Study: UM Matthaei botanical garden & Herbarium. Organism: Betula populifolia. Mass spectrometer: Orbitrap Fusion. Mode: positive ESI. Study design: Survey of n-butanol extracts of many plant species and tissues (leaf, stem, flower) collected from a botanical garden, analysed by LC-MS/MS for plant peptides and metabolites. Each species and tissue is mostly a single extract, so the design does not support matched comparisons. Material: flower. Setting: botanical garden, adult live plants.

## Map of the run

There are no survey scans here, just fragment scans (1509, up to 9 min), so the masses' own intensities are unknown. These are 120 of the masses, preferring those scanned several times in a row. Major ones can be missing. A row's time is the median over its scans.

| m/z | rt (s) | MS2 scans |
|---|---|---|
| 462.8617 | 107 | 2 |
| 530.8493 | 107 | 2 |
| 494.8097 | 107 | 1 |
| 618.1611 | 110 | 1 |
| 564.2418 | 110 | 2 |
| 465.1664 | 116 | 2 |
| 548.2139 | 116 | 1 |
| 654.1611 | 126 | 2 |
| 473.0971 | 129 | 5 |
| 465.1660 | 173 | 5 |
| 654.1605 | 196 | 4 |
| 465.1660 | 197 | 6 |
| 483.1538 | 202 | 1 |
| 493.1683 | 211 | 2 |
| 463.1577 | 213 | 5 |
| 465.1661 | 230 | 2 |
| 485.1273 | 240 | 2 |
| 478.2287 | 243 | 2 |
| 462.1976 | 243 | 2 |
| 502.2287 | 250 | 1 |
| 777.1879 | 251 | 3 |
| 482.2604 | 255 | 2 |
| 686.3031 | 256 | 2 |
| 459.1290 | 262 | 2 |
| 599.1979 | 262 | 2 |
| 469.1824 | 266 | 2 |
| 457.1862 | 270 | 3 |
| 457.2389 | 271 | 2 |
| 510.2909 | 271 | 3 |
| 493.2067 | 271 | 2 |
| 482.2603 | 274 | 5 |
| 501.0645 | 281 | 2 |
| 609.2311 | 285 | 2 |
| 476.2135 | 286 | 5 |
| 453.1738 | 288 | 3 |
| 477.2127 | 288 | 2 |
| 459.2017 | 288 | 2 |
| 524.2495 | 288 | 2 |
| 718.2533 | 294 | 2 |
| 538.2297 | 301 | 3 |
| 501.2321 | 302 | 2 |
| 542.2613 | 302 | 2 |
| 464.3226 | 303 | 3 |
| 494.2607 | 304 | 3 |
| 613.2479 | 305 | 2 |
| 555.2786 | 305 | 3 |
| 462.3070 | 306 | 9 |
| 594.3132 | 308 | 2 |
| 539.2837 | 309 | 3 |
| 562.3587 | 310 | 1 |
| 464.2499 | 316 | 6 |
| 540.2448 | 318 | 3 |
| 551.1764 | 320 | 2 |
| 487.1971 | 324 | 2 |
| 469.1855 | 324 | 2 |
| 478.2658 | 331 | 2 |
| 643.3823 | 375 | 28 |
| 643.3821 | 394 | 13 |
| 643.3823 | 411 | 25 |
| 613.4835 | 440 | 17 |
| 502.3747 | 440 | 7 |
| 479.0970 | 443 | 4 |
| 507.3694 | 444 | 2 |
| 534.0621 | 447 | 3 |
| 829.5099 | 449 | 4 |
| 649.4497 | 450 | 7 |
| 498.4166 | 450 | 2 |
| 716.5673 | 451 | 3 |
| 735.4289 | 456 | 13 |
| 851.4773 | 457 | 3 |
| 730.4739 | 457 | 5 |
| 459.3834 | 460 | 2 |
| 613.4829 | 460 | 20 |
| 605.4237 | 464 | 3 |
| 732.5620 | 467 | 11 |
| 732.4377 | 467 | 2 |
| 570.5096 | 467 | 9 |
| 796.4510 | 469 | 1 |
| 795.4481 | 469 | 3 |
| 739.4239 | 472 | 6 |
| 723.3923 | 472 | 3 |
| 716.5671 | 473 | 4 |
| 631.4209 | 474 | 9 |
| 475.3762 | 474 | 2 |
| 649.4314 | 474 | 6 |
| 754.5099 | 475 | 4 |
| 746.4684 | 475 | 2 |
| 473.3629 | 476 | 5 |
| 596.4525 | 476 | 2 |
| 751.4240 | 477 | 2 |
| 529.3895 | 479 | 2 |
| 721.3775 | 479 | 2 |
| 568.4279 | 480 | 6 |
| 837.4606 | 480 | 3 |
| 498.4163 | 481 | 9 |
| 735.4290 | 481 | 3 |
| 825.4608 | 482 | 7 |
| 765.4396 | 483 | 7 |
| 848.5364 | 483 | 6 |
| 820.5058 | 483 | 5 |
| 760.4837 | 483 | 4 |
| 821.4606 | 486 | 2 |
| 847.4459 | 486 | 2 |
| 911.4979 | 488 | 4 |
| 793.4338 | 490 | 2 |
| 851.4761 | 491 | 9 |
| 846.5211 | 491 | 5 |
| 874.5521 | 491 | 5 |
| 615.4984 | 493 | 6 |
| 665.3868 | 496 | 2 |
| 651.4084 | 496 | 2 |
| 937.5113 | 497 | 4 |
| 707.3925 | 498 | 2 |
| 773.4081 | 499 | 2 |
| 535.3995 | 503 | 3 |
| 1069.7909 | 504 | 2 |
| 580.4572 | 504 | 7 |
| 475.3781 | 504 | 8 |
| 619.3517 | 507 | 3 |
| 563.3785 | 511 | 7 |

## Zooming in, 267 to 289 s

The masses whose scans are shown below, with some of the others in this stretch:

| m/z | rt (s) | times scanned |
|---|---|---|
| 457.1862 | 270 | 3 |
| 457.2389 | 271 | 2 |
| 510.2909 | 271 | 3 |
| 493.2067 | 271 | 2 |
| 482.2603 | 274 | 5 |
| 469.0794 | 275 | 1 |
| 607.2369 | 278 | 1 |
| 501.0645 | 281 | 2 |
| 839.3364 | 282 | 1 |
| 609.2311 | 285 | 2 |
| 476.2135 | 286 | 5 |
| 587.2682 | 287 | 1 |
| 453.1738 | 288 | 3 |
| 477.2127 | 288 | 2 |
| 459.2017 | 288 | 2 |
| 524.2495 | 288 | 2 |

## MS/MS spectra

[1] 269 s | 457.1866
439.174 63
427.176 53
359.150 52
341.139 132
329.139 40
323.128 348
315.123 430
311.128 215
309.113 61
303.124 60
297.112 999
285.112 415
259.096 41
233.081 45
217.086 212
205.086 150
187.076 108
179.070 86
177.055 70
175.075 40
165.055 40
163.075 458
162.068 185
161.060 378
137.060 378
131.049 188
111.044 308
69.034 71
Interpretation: The ion is C25H29O8+.
Annotated peaks:
  69.034: C4H5O+
  111.044: C6H7O2+
  131.049: C9H7O+
  137.060: C8H9O2+
  161.060: C10H9O2+
  162.068: C10H10O2+•
  163.075: C10H11O2+
  165.055: C9H9O3+
  175.075: C11H11O2+
  177.055: C10H9O3+
  179.070: C10H11O3+
  187.076: C12H11O2+
  205.086: C12H13O3+
  217.086: C13H13O3+
  233.081: C13H13O4+
  259.096: C15H15O4+
  285.112: C17H17O4+
  297.112: C18H17O4+
  303.124: C17H19O5+
  309.113: C19H17O4+
  311.128: C19H19O4+
  315.123: C18H19O5+
  323.128: C20H19O4+
  329.139: C19H21O5+
  341.139: C20H21O5+
  359.150: C20H23O6+
  427.176: C24H27O7+
  439.174: C25H27O7+

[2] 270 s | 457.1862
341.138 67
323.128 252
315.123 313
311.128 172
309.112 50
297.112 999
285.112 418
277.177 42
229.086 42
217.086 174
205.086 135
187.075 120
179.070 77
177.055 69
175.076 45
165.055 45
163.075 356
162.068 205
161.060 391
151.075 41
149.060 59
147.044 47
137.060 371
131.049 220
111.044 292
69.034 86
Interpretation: The ion is C25H29O8+.
Annotated peaks:
  69.034: C4H5O+
  111.044: C6H7O2+
  131.049: C9H7O+
  137.060: C8H9O2+
  147.044: C9H7O2+
  149.060: C9H9O2+
  151.075: C9H11O2+
  161.060: C10H9O2+
  162.068: C10H10O2+•
  163.075: C10H11O2+
  165.055: C9H9O3+
  175.076: C11H11O2+
  177.055: C10H9O3+
  179.070: C10H11O3+
  187.075: C12H11O2+
  205.086: C12H13O3+
  217.086: C13H13O3+
  229.086: C14H13O3+
  285.112: C17H17O4+
  297.112: C18H17O4+
  309.112: C19H17O4+
  311.128: C19H19O4+
  315.123: C18H19O5+
  323.128: C20H19O4+
  341.138: C20H21O5+

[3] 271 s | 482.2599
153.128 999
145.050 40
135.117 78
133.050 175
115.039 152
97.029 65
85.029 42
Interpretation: Likely formula C21H36O11 ([M+NH4]+, ion C21H40NO11+).
Ranked candidates for C21H36O11 [M+NH4]+:
  C=CC1(C)CCC(C(C)(C)OC2OC(COC3OCC(O)(CO)C3O)C(O)C(O)C2O)O1: 0.13
  CC1(C)C2CCC(O)(COC3OC(COC4OCC(O)(CO)C4O)C(O)C(O)C3O)C1C2: 0.04
  CC1(C)OC2(C)CCC1CC2OC1OC(COC2OCC(O)(CO)C2O)C(O)C(O)C1O: 0.04
  Linalool oxide D 3-[apiosyl-(1->6)-glucoside], C=CC1(C)CCC(OC2OC(COC3OCC(O)(CO)C3O)C(O)C(O)C2O)C(C)(C)O1: 0.04
  not listed: 0.75
Annotated peaks:
  85.029: C4H5O2+
  97.029: C5H5O2+
  115.039: C5H7O3+
  133.050: C5H9O4+
  135.117: C10H15+
  145.050: C6H9O4+
  153.128: C10H17O+

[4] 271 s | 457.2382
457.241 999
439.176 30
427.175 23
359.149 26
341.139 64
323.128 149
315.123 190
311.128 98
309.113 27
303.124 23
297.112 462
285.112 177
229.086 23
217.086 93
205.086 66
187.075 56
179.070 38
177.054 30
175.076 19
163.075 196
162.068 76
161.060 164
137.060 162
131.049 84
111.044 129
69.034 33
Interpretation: Tentative composition C21H38NaO9+. A better scan would help confirm this.

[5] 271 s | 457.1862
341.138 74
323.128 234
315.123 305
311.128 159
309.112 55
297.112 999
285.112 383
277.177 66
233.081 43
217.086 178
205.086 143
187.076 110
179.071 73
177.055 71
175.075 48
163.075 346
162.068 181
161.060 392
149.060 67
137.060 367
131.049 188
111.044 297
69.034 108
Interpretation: The ion is C25H29O8+.
Annotated peaks:
  69.034: C4H5O+
  111.044: C6H7O2+
  131.049: C9H7O+
  137.060: C8H9O2+
  149.060: C9H9O2+
  161.060: C10H9O2+
  162.068: C10H10O2+•
  163.075: C10H11O2+
  175.075: C11H11O2+
  177.055: C10H9O3+
  179.071: C10H11O3+
  187.076: C12H11O2+
  205.086: C12H13O3+
  217.086: C13H13O3+
  233.081: C13H13O4+
  285.112: C17H17O4+
  297.112: C18H17O4+
  309.112: C19H17O4+
  311.128: C19H19O4+
  315.123: C18H19O5+
  323.128: C20H19O4+
  341.138: C20H21O5+

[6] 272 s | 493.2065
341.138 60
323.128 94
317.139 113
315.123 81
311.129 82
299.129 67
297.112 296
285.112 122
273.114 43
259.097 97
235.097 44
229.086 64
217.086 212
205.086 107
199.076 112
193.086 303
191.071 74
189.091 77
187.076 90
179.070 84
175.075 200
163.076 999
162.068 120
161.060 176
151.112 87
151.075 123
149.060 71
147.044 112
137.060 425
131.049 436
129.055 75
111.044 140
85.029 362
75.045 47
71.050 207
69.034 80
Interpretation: Likely formula C25H32O10 ([M+H]+, ion C25H33O10+).
Annotated peaks:
  69.034: C4H5O+
  71.050: C4H7O+
  75.045: C3H7O2+
  85.029: C4H5O2+
  111.044: C6H7O2+
  129.055: C6H9O3+
  131.049: C9H7O+
  137.060: C8H9O2+
  147.044: C9H7O2+
  149.060: C9H9O2+
  151.075: C9H11O2+
  151.112: C10H15O+
  161.060: C10H9O2+
  162.068: C10H10O2+•
  163.076: C10H11O2+
  175.075: C11H11O2+
  179.070: C10H11O3+
  187.076: C12H11O2+
  189.091: C12H13O2+
  191.071: C11H11O3+
  193.086: C11H13O3+
  199.076: C13H11O2+
  205.086: C12H13O3+
  217.086: C13H13O3+
  229.086: C14H13O3+
  235.097: C13H15O4+
  259.097: C15H15O4+
  285.112: C17H17O4+
  297.112: C18H17O4+
  299.129: C18H19O4+
  311.129: C19H19O4+
  315.123: C18H19O5+
  317.139: C18H21O5+
  341.138: C20H21O5+

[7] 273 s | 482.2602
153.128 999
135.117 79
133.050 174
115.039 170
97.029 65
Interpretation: Likely formula C21H36O11 ([M+NH4]+, ion C21H40NO11+).
Ranked candidates for C21H36O11 [M+NH4]+:
  C=CC1(C)CCC(C(C)(C)OC2OC(COC3OCC(O)(CO)C3O)C(O)C(O)C2O)O1: 0.13
  CC1(C)C2CCC(O)(COC3OC(COC4OCC(O)(CO)C4O)C(O)C(O)C3O)C1C2: 0.04
  CC1(C)OC2(C)CCC1CC2OC1OC(COC2OCC(O)(CO)C2O)C(O)C(O)C1O: 0.04
  Linalool oxide D 3-[apiosyl-(1->6)-glucoside], C=CC1(C)CCC(OC2OC(COC3OCC(O)(CO)C3O)C(O)C(O)C2O)C(C)(C)O1: 0.04
  not listed: 0.75
Annotated peaks:
  97.029: C5H5O2+
  115.039: C5H7O3+
  133.050: C5H9O4+
  135.117: C10H15+
  153.128: C10H17O+

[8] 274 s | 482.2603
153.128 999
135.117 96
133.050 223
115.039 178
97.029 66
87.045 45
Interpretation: Likely formula C21H36O11 ([M+NH4]+, ion C21H40NO11+).
Ranked candidates for C21H36O11 [M+NH4]+:
  C=CC1(C)CCC(C(C)(C)OC2OC(COC3OCC(O)(CO)C3O)C(O)C(O)C2O)O1: 0.13
  CC1(C)C2CCC(O)(COC3OC(COC4OCC(O)(CO)C4O)C(O)C(O)C3O)C1C2: 0.04
  CC1(C)OC2(C)CCC1CC2OC1OC(COC2OCC(O)(CO)C2O)C(O)C(O)C1O: 0.04
  Linalool oxide D 3-[apiosyl-(1->6)-glucoside], C=CC1(C)CCC(OC2OC(COC3OCC(O)(CO)C3O)C(O)C(O)C2O)C(C)(C)O1: 0.04
  not listed: 0.75
Annotated peaks:
  87.045: C4H7O2+
  97.029: C5H5O2+
  115.039: C5H7O3+
  133.050: C5H9O4+
  135.117: C10H15+
  153.128: C10H17O+

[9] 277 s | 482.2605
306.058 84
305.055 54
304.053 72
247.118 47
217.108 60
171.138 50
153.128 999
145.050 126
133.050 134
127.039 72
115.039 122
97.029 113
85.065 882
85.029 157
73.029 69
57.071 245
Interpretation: Likely formula C21H36O11 ([M+NH4]+, ion C21H40NO11+).
Annotated peaks:
  57.071: C4H9+
  73.029: C3H5O2+
  85.029: C4H5O2+
  85.065: C5H9O+
  97.029: C5H5O2+
  115.039: C5H7O3+
  127.039: C6H7O3+
  133.050: C5H9O4+
  145.050: C6H9O4+
  153.128: C10H17O+
  171.138: C10H19O2+
  217.108: C10H17O5+
  247.118: C11H19O6+

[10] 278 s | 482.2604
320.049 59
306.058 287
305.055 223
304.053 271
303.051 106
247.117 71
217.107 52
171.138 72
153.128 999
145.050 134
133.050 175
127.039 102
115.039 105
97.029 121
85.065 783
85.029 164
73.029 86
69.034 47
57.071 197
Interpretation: Likely formula C21H36O11 ([M+NH4]+, ion C21H40NO11+).
Annotated peaks:
  57.071: C4H9+
  69.034: C4H5O+
  73.029: C3H5O2+
  85.029: C4H5O2+
  85.065: C5H9O+
  97.029: C5H5O2+
  115.039: C5H7O3+
  127.039: C6H7O3+
  133.050: C5H9O4+
  145.050: C6H9O4+
  153.128: C10H17O+
  171.138: C10H19O2+
  217.107: C10H17O5+
  247.117: C11H19O6+

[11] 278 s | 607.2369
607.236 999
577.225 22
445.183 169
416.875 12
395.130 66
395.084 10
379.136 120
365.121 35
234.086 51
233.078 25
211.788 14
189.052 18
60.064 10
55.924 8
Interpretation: Tentatively COc1cc(CCCO)cc(OC)c1OC(CO)Cc1cc(OC)c(OC2OC(CO)C(O)C(O)C2O)c(OC)c1 or a related isomer (C28H40O13, [M+Na]+).
Annotated peaks:
  189.052: C9H10NaO3+
  233.078: C11H14NaO4+
  234.086: C11H15NaO4+•
  365.121: C16H22NaO8+
  379.136: C17H24NaO8+
  395.084: C14H19O13+
  395.130: C17H24NaO9+
  445.183: C22H30NaO8+
  577.225: C27H38NaO12+
  607.236: precursor

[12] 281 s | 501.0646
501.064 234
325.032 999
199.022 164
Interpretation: [M+Na]+ of C21H18O13; probably Quercetin-3-O-glucuronide, O=C(O)C1OC(Oc2c(-c3ccc(O)c(O)c3)oc3cc(O)cc(O)c3c2=O)C(O)C(O)C1O or a near isomer. Class: Flavonoids.
Annotated peaks:
  199.022: C6H8NaO6+
  325.032: C15H10NaO7+
  501.064: precursor

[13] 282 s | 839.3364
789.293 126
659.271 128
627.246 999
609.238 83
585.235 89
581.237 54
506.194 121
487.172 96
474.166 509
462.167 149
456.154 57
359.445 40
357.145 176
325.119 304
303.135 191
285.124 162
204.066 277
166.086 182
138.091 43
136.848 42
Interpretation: Likely formula C41H50N4O15 ([M+H]+, ion C41H51N4O15+). Class: Tetrapyrroles and derivatives.
Annotated peaks:
  138.091: C8H12NO+
  166.086: C9H12NO2+
  204.066: C11H10NO3+
  285.124: C16H17N2O3+
  303.135: C16H19N2O4+
  325.119: C18H17N2O4+
  357.145: C19H21N2O5+
  456.154: C26H22N3O5+
  462.167: C25H24N3O6+
  474.166: C26H24N3O6+
  487.172: C24H27N2O9+
  659.271: C35H39N4O9+

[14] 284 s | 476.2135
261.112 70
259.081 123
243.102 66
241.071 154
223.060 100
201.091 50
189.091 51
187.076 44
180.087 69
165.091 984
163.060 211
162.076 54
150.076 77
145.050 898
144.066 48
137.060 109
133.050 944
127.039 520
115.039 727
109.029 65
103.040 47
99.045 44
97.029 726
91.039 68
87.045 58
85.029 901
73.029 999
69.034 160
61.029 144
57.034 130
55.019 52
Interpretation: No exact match. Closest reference: Glucopyranoside, 2-phenylethyl 2-O-beta-D-xylopyranosyl-, OCC1OC(OCCc2ccccc2)C(OC2OCC(O)C(O)C2O)C(O)C1O ([M+NH4]+ 434.2021), shifted by +42.0106 (+C2H2O). Formula C21H30O11, [M+NH4]+. Treat the relationship as a lead only.
Annotated peaks:
  55.019: C3H3O+
  57.034: C3H5O+
  61.029: C2H5O2+
  69.034: C4H5O+
  73.029: C3H5O2+
  85.029: C4H5O2+
  87.045: C4H7O2+
  91.039: C3H7O3+
  97.029: C5H5O2+
  99.045: C5H7O2+
  103.040: C4H7O3+
  109.029: C6H5O2+
  115.039: C5H7O3+
  127.039: C6H7O3+
  133.050: C5H9O4+
  145.050: C6H9O4+
  150.076: C5H12NO4+
  163.060: C6H11O5+
  180.087: C6H14NO5+
  189.091: C12H13O2+
  201.091: C13H13O2+
  223.060: C11H11O5+
  241.071: C11H13O6+
  243.102: C15H15O3+
  259.081: C11H15O7+
  261.112: C15H17O4+

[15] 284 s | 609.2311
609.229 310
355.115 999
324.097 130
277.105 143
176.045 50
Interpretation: Likely formula C31H38O11 ([M+Na]+, ion C31H38NaO11+).
Annotated peaks:
  277.105: C13H18NaO5+
  324.097: C17H17NaO5+•
  355.115: C18H20NaO6+
  609.229: precursor

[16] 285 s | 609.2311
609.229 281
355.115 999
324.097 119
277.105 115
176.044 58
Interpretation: Likely formula C31H38O11 ([M+Na]+, ion C31H38NaO11+).
Annotated peaks:
  277.105: C13H18NaO5+
  324.097: C17H17NaO5+•
  355.115: C18H20NaO6+
  609.229: precursor

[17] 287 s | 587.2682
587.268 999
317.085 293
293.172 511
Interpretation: Tentative formulas, best first: C27H48NaO8S2+, score 0.60. The first would be C27H48O8S2 as [M+Na]+. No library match.

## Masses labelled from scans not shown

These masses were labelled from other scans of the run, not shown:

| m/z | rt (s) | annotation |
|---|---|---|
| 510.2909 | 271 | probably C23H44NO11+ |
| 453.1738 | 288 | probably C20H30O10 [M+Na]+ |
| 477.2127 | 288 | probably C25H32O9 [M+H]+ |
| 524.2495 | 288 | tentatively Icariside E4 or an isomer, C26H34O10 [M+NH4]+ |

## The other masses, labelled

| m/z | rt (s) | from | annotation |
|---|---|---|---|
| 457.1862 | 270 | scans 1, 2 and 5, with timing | probably [M+H-2H2O]+ of the molecule that gives 493.2067 (C25H32O10) |
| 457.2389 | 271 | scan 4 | tentatively C21H38NaO9+ |
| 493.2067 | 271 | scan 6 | probably C25H32O10 [M+H]+ |
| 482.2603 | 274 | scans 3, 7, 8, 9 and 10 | probably C21H36O11 [M+NH4]+ |
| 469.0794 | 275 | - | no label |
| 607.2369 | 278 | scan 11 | tentatively COc1cc(CCCO)cc(OC)c1OC(CO)Cc1cc(OC)c(OC2OC(CO)C(O)C(O)C2O)c(OC)c1 or an isomer, C28H40O13 [M+Na]+ |
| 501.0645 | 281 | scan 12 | likely Quercetin-3-O-glucuronide or an isomer, C21H18O13 [M+Na]+ |
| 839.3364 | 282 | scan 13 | probably C41H50N4O15 [M+H]+ |
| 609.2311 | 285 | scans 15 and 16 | probably C31H38O11 [M+Na]+ |
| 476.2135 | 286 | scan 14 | probably C21H30O11 [M+NH4]+ |
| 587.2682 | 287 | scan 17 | no label |
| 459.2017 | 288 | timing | probably [M+H-H2O]+ of the molecule that gives 477.2127 (C25H32O9) |

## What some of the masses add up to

- At 271 s, 2 masses probably come from one molecule, C25H32O10: 493.2067 [M+H]+ and 457.1862 [M+H-2H2O]+.
- At 288 s, 2 masses probably come from one molecule, C25H32O9: 477.2127 [M+H]+ and 459.2017 [M+H-H2O]+.